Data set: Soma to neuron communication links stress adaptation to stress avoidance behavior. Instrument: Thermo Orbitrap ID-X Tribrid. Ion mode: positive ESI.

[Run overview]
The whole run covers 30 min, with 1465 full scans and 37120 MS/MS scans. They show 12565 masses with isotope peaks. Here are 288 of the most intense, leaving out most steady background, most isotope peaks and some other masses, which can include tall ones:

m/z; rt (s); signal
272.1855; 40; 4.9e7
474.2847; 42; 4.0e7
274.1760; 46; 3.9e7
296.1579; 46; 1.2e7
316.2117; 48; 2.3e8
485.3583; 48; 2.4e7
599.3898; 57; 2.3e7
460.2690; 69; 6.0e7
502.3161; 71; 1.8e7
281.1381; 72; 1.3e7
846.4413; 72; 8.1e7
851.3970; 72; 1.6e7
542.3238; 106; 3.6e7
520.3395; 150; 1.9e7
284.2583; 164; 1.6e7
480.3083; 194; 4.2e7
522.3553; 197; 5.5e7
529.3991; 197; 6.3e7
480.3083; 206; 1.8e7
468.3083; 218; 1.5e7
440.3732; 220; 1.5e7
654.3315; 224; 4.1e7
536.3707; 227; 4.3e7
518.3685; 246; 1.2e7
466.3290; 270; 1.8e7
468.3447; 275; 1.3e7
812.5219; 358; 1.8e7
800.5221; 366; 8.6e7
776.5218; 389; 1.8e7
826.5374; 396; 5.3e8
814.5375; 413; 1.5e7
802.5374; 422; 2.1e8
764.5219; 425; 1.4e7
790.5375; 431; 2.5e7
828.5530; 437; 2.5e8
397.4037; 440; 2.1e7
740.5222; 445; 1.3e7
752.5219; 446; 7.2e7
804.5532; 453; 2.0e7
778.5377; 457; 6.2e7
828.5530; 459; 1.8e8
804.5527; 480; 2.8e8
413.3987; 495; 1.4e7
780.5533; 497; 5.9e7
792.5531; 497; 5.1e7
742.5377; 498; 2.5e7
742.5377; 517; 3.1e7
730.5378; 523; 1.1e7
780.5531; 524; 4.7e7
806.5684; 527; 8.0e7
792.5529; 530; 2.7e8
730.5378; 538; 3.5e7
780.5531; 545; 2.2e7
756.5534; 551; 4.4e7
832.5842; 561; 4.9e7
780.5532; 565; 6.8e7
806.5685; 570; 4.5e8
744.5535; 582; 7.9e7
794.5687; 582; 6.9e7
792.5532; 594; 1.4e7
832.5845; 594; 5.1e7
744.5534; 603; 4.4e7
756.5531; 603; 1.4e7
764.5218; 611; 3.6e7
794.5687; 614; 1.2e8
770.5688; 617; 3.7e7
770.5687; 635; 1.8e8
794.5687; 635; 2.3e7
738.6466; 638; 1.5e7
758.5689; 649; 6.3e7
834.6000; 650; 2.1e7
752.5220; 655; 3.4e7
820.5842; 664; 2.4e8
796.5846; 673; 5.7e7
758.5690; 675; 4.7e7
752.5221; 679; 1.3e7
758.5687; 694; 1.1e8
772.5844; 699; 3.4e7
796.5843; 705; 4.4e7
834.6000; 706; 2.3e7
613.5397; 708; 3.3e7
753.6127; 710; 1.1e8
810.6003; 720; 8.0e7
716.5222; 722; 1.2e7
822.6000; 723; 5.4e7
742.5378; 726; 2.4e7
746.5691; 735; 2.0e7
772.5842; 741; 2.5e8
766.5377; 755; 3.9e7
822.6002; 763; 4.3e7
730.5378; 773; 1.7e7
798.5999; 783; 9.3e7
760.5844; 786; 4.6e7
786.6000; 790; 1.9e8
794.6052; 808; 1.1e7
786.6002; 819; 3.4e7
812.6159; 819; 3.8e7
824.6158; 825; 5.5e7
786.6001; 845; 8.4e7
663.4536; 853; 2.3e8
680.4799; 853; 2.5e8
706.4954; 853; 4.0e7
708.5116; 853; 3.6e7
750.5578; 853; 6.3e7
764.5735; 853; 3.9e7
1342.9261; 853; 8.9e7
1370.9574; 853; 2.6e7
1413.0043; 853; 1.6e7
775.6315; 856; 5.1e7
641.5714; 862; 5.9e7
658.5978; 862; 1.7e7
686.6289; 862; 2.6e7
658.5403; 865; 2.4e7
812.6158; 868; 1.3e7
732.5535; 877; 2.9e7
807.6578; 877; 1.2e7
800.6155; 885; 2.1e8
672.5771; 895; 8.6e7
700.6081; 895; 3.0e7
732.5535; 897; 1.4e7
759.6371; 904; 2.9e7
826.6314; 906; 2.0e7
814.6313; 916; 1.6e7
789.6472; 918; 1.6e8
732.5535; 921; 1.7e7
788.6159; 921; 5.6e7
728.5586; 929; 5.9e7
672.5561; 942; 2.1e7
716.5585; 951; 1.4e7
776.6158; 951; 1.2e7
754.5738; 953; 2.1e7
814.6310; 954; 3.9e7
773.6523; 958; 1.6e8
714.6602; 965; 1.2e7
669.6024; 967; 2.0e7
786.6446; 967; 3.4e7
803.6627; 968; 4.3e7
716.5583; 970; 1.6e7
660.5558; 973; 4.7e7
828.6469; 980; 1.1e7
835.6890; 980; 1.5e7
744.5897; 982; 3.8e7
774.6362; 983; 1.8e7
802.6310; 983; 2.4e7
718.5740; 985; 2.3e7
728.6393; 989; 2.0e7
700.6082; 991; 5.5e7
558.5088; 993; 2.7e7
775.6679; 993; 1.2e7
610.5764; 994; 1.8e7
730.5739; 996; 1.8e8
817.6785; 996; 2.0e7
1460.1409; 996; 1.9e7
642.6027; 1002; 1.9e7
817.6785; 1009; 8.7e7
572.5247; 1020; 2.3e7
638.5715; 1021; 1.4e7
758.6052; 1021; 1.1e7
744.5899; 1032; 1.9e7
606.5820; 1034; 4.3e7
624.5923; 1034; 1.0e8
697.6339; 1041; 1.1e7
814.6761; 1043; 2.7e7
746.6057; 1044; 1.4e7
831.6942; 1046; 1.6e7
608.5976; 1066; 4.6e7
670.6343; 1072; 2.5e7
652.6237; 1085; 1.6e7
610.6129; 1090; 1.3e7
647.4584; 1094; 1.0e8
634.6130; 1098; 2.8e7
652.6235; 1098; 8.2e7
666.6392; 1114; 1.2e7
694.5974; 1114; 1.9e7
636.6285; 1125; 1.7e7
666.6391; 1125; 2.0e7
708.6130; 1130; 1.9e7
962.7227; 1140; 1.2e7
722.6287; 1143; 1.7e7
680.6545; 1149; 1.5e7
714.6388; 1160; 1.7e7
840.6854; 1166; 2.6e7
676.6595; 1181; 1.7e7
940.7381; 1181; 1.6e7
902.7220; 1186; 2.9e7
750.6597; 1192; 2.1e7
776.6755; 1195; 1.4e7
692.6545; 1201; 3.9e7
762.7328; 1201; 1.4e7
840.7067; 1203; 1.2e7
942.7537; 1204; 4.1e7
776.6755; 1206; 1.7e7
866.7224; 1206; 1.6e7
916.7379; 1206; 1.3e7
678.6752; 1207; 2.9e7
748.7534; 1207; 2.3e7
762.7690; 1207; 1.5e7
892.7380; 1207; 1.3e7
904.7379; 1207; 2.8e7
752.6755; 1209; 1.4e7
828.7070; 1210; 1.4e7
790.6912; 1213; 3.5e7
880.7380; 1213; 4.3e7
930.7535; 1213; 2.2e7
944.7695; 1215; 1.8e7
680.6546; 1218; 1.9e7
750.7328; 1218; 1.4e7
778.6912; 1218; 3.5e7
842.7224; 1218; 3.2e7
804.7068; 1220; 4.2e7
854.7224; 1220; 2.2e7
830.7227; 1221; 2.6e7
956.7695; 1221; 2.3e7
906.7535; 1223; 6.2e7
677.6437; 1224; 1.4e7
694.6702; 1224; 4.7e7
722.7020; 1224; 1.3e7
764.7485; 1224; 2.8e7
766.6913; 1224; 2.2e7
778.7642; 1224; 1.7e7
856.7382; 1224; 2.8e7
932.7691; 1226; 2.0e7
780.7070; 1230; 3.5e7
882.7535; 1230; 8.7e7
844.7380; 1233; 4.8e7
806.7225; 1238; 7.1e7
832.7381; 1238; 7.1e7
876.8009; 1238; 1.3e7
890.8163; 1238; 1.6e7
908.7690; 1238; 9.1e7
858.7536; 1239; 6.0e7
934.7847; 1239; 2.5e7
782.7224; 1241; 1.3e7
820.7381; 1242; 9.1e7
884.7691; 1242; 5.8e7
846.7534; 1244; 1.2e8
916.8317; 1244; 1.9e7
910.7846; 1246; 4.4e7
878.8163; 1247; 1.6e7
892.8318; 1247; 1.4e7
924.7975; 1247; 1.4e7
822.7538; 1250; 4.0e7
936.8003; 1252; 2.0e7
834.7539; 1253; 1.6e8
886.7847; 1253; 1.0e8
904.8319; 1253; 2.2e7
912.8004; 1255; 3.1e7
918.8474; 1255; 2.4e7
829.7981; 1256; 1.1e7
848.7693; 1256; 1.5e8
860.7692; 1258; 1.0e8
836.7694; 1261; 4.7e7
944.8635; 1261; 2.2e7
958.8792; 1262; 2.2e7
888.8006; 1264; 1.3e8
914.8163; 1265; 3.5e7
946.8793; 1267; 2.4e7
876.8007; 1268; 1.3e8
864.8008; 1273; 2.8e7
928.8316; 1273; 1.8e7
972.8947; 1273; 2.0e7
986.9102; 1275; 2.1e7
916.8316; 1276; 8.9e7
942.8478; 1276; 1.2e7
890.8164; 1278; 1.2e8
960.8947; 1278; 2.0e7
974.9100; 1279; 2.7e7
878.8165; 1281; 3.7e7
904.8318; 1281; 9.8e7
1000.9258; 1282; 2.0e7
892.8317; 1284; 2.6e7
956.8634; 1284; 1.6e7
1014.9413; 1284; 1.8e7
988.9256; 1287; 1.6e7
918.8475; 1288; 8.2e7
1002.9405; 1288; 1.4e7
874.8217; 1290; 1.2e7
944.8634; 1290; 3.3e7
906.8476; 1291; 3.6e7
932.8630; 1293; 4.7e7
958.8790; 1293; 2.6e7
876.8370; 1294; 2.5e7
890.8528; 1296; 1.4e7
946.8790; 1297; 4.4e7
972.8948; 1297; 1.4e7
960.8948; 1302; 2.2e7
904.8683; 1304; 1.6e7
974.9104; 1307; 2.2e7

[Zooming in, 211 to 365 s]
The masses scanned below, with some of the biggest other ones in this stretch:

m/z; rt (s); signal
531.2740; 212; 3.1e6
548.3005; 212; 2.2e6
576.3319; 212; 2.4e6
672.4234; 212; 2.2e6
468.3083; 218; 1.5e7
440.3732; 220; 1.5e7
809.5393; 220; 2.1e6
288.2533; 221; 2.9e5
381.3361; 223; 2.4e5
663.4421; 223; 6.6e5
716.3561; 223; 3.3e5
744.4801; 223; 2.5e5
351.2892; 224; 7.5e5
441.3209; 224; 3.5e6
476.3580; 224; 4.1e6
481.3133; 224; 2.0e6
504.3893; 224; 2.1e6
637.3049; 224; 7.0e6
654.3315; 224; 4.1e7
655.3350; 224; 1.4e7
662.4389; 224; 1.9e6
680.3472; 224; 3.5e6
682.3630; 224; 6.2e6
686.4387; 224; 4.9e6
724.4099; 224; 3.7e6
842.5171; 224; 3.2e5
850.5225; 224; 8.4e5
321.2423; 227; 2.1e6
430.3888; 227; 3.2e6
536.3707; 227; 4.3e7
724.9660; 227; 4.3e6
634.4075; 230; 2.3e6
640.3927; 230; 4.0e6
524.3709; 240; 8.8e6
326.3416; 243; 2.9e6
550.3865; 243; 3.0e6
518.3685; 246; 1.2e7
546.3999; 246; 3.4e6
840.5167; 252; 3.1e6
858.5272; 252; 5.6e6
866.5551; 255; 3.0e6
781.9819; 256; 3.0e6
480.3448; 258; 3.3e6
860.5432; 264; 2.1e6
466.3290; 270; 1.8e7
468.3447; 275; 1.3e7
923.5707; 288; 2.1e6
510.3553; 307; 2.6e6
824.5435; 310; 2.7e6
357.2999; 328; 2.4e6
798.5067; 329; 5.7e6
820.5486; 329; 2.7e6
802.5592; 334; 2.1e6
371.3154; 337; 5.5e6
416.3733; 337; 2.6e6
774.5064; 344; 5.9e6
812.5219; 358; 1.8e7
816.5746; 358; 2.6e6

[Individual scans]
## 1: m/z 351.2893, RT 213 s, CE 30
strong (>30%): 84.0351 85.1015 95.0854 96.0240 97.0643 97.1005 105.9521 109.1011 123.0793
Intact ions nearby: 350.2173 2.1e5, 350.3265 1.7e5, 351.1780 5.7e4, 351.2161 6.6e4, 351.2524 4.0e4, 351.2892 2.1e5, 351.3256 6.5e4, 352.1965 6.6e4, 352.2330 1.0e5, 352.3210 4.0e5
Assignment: Ion formula probably C22H39O3+. (p = 0.87) The spectrum may be mixed.
Peak assignments: 123.0793: C8H11O+; 109.1011: C8H13+; 97.1005: C7H13+; 97.0643: C6H9O+; 95.0854: C7H11+; 85.1015: C6H13+
Candidates for C22H38O3 [M+H]+, with the chance of each: 0.42 3-[(E)-octadec-1-enyl]oxolane-2,5-dione, CCCCCCCCCCCCCCCCC=CC1CC(=O)OC1=O; 0.04 4-hydroxy-6-heptadecylpyran-2-one, CCCCCCCCCCCCCCCCCc1cc(O)cc(=O)o1; 0.03 3-octadecylideneoxolane-2,5-dione, CCCCCCCCCCCCCCCCCC=C1CC(=O)OC1=O; 0.51 not listed

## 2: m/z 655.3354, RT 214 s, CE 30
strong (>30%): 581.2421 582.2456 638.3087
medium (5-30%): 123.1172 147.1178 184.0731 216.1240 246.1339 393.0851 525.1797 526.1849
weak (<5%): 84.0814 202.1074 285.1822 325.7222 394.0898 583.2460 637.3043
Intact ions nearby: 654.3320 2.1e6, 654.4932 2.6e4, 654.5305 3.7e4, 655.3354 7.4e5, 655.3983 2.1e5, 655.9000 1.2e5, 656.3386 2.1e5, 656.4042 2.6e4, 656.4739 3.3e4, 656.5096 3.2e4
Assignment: Ion formula probably C32H57KO9P+. This ion alone may not settle the call. Some main peaks are unassigned, so the spectrum may be mixed.

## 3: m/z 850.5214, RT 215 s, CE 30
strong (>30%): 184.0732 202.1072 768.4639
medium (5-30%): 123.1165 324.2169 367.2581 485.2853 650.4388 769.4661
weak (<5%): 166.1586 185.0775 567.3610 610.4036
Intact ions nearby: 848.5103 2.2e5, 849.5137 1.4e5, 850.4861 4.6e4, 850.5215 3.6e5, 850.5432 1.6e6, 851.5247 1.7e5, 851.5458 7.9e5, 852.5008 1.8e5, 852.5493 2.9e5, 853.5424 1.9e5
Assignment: Ion formula probably C46H77NO11P+. A better scan would help confirm this. (p = 0.81) The spectrum may be mixed.
Peak assignments: 485.2853: C22H46O9P+; 324.2169: C18H30NO4+; 202.1072: C9H16NO4+; 184.0732: C5H15NO4P+; 166.1586: C11H20N+; 123.1165: C9H15+

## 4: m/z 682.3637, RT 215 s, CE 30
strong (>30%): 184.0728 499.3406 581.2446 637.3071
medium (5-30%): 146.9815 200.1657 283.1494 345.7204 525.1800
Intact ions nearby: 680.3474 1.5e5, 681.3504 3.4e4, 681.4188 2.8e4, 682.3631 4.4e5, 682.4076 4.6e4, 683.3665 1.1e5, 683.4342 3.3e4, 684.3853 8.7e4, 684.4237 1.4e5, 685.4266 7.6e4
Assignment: Candidate ion formulas, none certain: C39H51F3N3O2S+ 0.27.

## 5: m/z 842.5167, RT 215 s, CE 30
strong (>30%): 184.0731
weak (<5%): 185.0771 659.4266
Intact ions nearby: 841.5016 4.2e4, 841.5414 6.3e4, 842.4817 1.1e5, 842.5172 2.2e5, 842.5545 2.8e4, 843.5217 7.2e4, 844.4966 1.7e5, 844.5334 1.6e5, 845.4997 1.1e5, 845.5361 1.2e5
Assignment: Ion formula probably C44H77NO12P+. (p = 0.58).
Peak assignments: 184.0731: C5H15NO4P+
Candidates for C44H76NO12P [M+H]+, with the chance of each: 0.13 CCCCCC(O)C=CC1C(O)CC(O)C1CC=CCC(=O)OCC(COP(=O)([O-])OCC[N+](C)(C)C)OC(=O)CCCCCCCCc1oc(CCC)c(C)c1C; 0.11 CCCCCC(O)C=CC1C(O)CC(O)C1CC=CCC(=O)OC(COC(=O)CCCCCCCCc1oc(CCC)c(C)c1C)COP(=O)([O-])OCC[N+](C)(C)C; 0.76 not listed

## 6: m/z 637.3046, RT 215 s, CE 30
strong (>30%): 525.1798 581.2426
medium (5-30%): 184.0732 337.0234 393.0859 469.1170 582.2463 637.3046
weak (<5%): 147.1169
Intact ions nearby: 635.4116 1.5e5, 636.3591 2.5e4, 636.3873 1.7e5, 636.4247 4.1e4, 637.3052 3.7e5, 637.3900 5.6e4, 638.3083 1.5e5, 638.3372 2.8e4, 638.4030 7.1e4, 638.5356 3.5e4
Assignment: Ion formula probably C33H51O8P2+. (p = 0.58).
Peak assignments: 637.3046: C33H51O8P2+ precursor; 581.2426: C29H43O8P2+ loss of C4H8; 525.1798: C25H35O8P2+ loss of C8H16; 469.1170: C21H27O8P2+ loss of C12H24; 393.0859: C15H23O8P2+; 337.0234: C11H15O8P2+

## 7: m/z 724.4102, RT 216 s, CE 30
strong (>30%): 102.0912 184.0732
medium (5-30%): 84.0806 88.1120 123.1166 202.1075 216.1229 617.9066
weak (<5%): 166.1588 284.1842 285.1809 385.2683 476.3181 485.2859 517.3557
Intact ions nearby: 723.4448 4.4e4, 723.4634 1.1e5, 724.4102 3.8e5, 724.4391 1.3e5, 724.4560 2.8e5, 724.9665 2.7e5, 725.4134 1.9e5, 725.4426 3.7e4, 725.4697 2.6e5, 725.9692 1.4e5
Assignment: Small ions: 123.1166 C9H15+, 102.0912 C5H12NO+, 88.1120 C5H14N+, 84.0806 C5H10N+. The spectrum may be mixed.

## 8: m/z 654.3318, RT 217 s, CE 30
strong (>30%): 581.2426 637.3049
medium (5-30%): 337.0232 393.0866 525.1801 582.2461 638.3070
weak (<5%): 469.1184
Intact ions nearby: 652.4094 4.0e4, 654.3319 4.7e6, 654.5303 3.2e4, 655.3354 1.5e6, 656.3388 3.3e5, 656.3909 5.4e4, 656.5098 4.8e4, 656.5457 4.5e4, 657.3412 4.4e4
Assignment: [M+NH4]+ of C33H50O8P2; a weak lead is CC(C)(C)c1ccc(OP2(=O)OCC3(CO2)COP(=O)(Oc2ccc(C(C)(C)C)cc2C(C)(C)C)OC3)c(C(C)(C)C)c1 or something close to it. A better scan would help confirm this. (p = 0.51).
Peak assignments: 637.3049: C33H51O8P2+ loss of NH3; 581.2426: C29H43O8P2+ loss of C4H11N; 525.1801: C25H35O8P2+ loss of C8H19N; 393.0866: C15H23O8P2+; 337.0232: C11H15O8P2+
Candidates for C33H50O8P2 [M+NH4]+, with the chance of each: 0.36 CC(C)(C)c1ccc(OP2(=O)OCC3(CO2)COP(=O)(Oc2ccc(C(C)(C)C)cc2C(C)(C)C)OC3)c(C(C)(C)C)c1; 0.05 CC(C)(C)c1cccc(C(C)(C)C)c1OP1(=O)OCC2(CO1)COP(=O)(Oc1c(C(C)(C)C)cccc1C(C)(C)C)OC2 (in silico); 0.59 not listed

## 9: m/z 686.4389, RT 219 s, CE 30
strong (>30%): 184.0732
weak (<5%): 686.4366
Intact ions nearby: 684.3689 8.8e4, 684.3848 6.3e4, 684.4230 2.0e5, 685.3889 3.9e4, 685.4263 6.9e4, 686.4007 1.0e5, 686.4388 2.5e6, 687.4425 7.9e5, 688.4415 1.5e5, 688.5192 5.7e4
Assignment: Probably PS O-30:4, C36H64NO9P, as [M+H]+. (p = 0.85).
Peak assignments: 686.4366: C36H65NO9P+ precursor; 184.0732: C5H15NO4P+

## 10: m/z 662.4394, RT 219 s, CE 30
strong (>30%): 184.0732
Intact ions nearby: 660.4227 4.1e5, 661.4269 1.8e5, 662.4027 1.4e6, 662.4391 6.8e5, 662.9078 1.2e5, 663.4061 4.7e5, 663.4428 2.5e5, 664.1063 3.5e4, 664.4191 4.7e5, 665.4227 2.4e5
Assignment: Probably PS O-28:2, C34H64NO9P, as [M+H]+. (p = 0.74) The spectrum may be mixed.
Peak assignments: 184.0732: C5H15NO4P+

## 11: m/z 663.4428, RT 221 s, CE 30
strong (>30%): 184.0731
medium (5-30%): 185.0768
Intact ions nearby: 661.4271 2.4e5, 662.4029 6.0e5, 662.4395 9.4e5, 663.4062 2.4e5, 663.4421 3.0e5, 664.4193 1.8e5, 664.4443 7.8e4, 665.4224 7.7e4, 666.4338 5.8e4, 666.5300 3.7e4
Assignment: A weak lead: PS O-28:2, C34H64NO9P, [M+H]+. What was isolated is the M+1 isotope of that ion. (p = 0.69)

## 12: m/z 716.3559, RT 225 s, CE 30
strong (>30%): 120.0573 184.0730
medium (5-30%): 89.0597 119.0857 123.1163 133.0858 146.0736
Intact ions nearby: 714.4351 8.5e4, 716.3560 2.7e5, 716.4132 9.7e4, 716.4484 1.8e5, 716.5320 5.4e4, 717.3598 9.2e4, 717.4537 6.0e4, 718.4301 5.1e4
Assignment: Small ions: 133.0858 C6H13O3+, 123.1163 C9H15+, 119.0857 C9H11+, 89.0597 C4H9O2+. The spectrum may be mixed.

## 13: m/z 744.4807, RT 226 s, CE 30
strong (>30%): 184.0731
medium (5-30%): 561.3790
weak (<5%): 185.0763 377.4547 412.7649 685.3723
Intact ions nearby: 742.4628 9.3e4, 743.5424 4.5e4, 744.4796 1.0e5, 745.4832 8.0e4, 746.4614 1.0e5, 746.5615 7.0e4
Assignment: Ion C39H71NO10P+, likely [M+H]+ of C39H70NO10P; structure open. (p = 0.86). Class: Glycerophospholipids.
Peak assignments: 561.3790: C33H53O7+; 184.0731: C5H15NO4P+

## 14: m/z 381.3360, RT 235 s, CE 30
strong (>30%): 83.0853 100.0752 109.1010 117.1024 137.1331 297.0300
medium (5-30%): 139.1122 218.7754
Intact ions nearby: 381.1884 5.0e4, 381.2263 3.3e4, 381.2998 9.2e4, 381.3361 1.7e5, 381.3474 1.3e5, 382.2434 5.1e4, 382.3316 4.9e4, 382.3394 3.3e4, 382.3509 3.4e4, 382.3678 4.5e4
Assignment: Ion formula C24H45O3+; adduct and structure open. A better scan would help confirm this. The spectrum may be mixed.

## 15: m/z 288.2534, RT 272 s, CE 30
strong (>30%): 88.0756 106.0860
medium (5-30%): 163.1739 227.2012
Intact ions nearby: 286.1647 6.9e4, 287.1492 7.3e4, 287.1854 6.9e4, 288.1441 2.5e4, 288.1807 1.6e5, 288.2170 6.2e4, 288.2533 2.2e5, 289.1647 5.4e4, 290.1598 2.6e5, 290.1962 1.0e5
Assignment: [M+H]+ of C16H33NO3: Lauryl diethanolamide, CCCCCCCCCCCC(=O)N(CCO)CCO, or an isomer much like it. (p = 0.99). Class: Fatty Acyls.
Peak assignments: 106.0860: C4H12NO2+ loss of C12H22O; 88.0756: C4H10NO+
Candidates for C16H33NO3 [M+H]+, with the chance of each: 0.16 Lauryl diethanolamide, CCCCCCCCCCCC(=O)N(CCO)CCO; 0.84 not listed

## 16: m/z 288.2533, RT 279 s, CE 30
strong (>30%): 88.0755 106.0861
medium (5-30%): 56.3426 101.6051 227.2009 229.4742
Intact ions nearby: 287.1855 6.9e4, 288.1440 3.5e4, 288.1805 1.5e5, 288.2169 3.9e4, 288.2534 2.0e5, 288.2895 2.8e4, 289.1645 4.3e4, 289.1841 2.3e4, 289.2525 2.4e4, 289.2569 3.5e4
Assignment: [M+H]+ of C16H33NO3: Lauryl diethanolamide, CCCCCCCCCCCC(=O)N(CCO)CCO, or an isomer much like it. (p = 0.99) Class: Fatty Acyls. The spectrum may be mixed.
Peak assignments: 227.2009: C14H27O2+ loss of C2H7NO; 106.0861: C4H12NO2+ loss of C12H22O; 88.0755: C4H10NO+
Candidates for C16H33NO3 [M+H]+, with the chance of each: 0.16 Lauryl diethanolamide, CCCCCCCCCCCC(=O)N(CCO)CCO; 0.84 not listed

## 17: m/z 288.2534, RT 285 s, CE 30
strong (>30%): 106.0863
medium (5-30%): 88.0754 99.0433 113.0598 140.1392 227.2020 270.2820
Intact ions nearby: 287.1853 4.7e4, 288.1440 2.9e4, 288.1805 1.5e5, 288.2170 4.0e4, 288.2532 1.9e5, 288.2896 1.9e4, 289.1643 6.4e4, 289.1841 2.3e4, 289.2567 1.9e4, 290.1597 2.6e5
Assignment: [M+H]+ of C16H33NO3: Lauryl diethanolamide, CCCCCCCCCCCC(=O)N(CCO)CCO, or an isomer much like it. (p = 0.95). Class: Fatty Acyls.
Peak assignments: 113.0598: C6H9O2+; 106.0863: C4H12NO2+ loss of C12H22O; 99.0433: C5H7O2+; 88.0754: C4H10NO+
Candidates for C16H33NO3 [M+H]+, with the chance of each: 0.15 Lauryl diethanolamide, CCCCCCCCCCCC(=O)N(CCO)CCO; 0.85 not listed

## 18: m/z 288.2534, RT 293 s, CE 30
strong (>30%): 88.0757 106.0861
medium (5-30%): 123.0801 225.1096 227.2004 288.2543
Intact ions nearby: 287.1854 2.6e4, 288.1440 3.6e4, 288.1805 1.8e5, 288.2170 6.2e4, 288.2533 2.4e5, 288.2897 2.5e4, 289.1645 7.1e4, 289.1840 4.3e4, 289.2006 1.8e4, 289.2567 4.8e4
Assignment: [M+H]+ of C16H33NO3: Lauryl diethanolamide, CCCCCCCCCCCC(=O)N(CCO)CCO, or an isomer much like it. (p = 0.98). Class: Fatty Acyls.
Peak assignments: 288.2543: C16H34NO3+ precursor; 227.2004: C14H27O2+ loss of C2H7NO; 123.0801: C8H11O+; 106.0861: C4H12NO2+ loss of C12H22O; 88.0757: C4H10NO+
Candidates for C16H33NO3 [M+H]+, with the chance of each: 0.16 Lauryl diethanolamide, CCCCCCCCCCCC(=O)N(CCO)CCO; 0.84 not listed

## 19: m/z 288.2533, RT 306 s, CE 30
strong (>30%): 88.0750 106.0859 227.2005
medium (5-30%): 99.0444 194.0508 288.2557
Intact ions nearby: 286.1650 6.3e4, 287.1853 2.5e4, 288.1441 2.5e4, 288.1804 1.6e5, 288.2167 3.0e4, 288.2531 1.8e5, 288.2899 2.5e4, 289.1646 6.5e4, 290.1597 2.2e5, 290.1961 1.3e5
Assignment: [M+H]+ of C16H33NO3: Lauryl diethanolamide, CCCCCCCCCCCC(=O)N(CCO)CCO, or an isomer much like it. (p = 0.97). Class: Fatty Acyls.
Peak assignments: 288.2557: C16H34NO3+ precursor; 227.2005: C14H27O2+ loss of C2H7NO; 106.0859: C4H12NO2+ loss of C12H22O; 99.0444: C5H7O2+; 88.0750: C4H10NO+
Candidates for C16H33NO3 [M+H]+, with the chance of each: 0.16 Lauryl diethanolamide, CCCCCCCCCCCC(=O)N(CCO)CCO; 0.84 not listed

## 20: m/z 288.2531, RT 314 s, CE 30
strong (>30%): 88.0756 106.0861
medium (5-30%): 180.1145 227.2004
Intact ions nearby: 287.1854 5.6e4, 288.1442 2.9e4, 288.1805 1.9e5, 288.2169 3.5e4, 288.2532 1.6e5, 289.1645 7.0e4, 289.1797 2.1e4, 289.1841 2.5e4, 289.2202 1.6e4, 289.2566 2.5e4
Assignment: [M+H]+ of C16H33NO3: Lauryl diethanolamide, CCCCCCCCCCCC(=O)N(CCO)CCO, or an isomer much like it. (p = 0.99). Class: Fatty Acyls.
Peak assignments: 227.2004: C14H27O2+ loss of C2H7NO; 106.0861: C4H12NO2+ loss of C12H22O; 88.0756: C4H10NO+
Candidates for C16H33NO3 [M+H]+, with the chance of each: 0.16 Lauryl diethanolamide, CCCCCCCCCCCC(=O)N(CCO)CCO; 0.84 not listed

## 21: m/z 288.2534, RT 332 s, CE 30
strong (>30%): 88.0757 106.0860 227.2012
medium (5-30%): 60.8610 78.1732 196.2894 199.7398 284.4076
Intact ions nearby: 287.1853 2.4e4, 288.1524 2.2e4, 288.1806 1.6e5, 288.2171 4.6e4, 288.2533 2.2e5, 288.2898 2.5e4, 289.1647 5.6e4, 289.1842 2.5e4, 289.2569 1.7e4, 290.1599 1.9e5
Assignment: [M+H]+ of C16H33NO3: Lauryl diethanolamide, CCCCCCCCCCCC(=O)N(CCO)CCO, or an isomer much like it. (p = 0.99) The spectrum may be mixed.
Peak assignments: 106.0860: C4H12NO2+ loss of C12H22O; 88.0757: C4H10NO+
Candidates for C16H33NO3 [M+H]+, with the chance of each: 0.16 Lauryl diethanolamide, CCCCCCCCCCCC(=O)N(CCO)CCO; 0.84 not listed

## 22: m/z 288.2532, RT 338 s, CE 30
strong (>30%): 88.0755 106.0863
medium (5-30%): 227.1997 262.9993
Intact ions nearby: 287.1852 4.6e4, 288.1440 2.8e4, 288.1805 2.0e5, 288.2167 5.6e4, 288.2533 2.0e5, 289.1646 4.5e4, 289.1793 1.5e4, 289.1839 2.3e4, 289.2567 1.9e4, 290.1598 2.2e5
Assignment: [M+H]+ of C16H33NO3: Lauryl diethanolamide, CCCCCCCCCCCC(=O)N(CCO)CCO, or an isomer much like it. (p = 0.99).
Peak assignments: 227.1997: C14H27O2+ loss of C2H7NO; 106.0863: C4H12NO2+ loss of C12H22O; 88.0755: C4H10NO+
Candidates for C16H33NO3 [M+H]+, with the chance of each: 0.16 Lauryl diethanolamide, CCCCCCCCCCCC(=O)N(CCO)CCO; 0.84 not listed

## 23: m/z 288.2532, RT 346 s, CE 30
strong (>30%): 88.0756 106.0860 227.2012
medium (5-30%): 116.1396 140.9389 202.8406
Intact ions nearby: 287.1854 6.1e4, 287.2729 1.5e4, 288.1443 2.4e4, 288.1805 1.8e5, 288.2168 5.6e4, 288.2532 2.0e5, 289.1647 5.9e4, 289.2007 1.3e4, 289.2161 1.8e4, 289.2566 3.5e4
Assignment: [M+H]+ of C16H33NO3; a weak lead is Lauryl diethanolamide, CCCCCCCCCCCC(=O)N(CCO)CCO or something close to it. A better scan would help confirm this. (p = 0.59) The spectrum may be mixed.
Peak assignments: 106.0860: C4H12NO2+ loss of C12H22O; 88.0756: C4H10NO+
Candidates for C16H33NO3 [M+H]+, with the chance of each: 0.29 Lauryl diethanolamide, CCCCCCCCCCCC(=O)N(CCO)CCO; 0.71 not listed

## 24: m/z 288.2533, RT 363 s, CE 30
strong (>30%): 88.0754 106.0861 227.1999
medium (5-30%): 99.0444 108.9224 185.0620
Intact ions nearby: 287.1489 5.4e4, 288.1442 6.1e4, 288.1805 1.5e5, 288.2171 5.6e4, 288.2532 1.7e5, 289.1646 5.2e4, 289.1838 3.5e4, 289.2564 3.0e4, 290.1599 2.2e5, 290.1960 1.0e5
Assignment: [M+H]+ of C16H33NO3: Lauryl diethanolamide, CCCCCCCCCCCC(=O)N(CCO)CCO, or an isomer much like it. (p = 0.97). Class: Fatty Acyls.
Peak assignments: 227.1999: C14H27O2+ loss of C2H7NO; 106.0861: C4H12NO2+ loss of C12H22O; 99.0444: C5H7O2+; 88.0754: C4H10NO+
Candidates for C16H33NO3 [M+H]+, with the chance of each: 0.16 Lauryl diethanolamide, CCCCCCCCCCCC(=O)N(CCO)CCO; 0.84 not listed

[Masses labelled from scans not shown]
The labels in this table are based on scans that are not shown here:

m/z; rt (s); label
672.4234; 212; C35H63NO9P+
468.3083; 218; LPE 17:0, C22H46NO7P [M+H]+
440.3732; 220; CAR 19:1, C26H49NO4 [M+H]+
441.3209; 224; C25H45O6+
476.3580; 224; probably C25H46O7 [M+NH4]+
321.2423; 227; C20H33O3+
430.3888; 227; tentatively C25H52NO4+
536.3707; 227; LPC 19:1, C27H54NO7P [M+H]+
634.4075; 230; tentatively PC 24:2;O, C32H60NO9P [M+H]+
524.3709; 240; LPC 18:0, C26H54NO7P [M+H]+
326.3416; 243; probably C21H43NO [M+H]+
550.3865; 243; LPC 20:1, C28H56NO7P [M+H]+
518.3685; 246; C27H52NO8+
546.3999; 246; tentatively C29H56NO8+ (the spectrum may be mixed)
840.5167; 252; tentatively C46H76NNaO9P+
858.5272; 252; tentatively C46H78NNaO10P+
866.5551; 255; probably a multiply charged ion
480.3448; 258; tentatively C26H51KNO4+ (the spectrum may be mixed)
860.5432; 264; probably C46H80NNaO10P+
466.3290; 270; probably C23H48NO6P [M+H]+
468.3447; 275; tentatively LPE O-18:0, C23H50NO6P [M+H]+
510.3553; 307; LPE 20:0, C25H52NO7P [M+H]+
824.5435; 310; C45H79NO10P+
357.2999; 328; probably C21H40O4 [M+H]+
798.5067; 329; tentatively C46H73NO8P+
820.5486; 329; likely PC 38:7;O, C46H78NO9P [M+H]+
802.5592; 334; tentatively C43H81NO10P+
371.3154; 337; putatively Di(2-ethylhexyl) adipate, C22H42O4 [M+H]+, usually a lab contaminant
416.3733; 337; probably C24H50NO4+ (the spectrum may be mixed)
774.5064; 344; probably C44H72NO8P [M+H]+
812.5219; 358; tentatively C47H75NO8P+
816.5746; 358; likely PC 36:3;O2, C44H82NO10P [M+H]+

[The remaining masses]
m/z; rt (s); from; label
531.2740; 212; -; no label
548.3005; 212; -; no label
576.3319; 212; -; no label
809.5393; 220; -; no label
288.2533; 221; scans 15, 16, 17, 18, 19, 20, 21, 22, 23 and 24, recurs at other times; Lauryl diethanolamide or an isomer, C16H33NO3 [M+H]+, usually a lab contaminant (perhaps background, or a peak's tail)
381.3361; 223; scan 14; probably C24H45O3+ (the spectrum may be mixed)
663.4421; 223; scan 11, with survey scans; probably an isotope peak of 662.4389
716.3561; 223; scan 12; no label
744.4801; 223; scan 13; probably C39H70NO10P [M+H]+
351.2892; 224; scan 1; tentatively C22H39O3+ (the spectrum may be mixed)
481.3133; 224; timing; probably [M+Na]+ of the molecule that gives 476.3580 (C25H46O7)
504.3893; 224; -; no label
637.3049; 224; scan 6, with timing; probably [M+H]+ of the molecule that gives 654.3315 (C33H50O8P2), usually a lab contaminant
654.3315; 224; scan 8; tentatively CC(C)(C)c1ccc(OP2(=O)OCC3(CO2)COP(=O)(Oc2ccc(C(C)(C)C)cc2C(C)(C)C)OC3)c(C(C)(C)C)c1 or an isomer, C33H50O8P2 [M+NH4]+, usually a lab contaminant
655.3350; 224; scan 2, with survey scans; probably an isotope peak of 654.3315, and not the ion that its scan alone suggests
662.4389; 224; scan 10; likely PS O-28:2, C34H64NO9P [M+H]+ (the spectrum may be mixed)
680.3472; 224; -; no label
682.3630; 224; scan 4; no label
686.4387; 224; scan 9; likely PS O-30:4, C36H64NO9P [M+H]+
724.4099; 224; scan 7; no label
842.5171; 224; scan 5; tentatively C44H77NO12P+
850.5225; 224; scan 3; tentatively C46H77NO11P+ (the spectrum may be mixed)
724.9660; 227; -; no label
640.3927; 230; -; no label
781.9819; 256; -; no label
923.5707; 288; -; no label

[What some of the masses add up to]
- At 224 s, 2 masses probably come from one molecule, tentatively CC(C)(C)c1ccc(OP2(=O)OCC3(CO2)COP(=O)(Oc2ccc(C(C)(C)C)cc2C(C)(C)C)OC3)c(C(C)(C)C)c1 or an isomer (C33H50O8P2), usually a lab contaminant: 654.3315 [M+NH4]+ and 637.3049 [M+H]+.
- At 224 s, 2 masses probably come from one molecule, C25H46O7: 476.3580 [M+NH4]+ and 481.3133 [M+Na]+.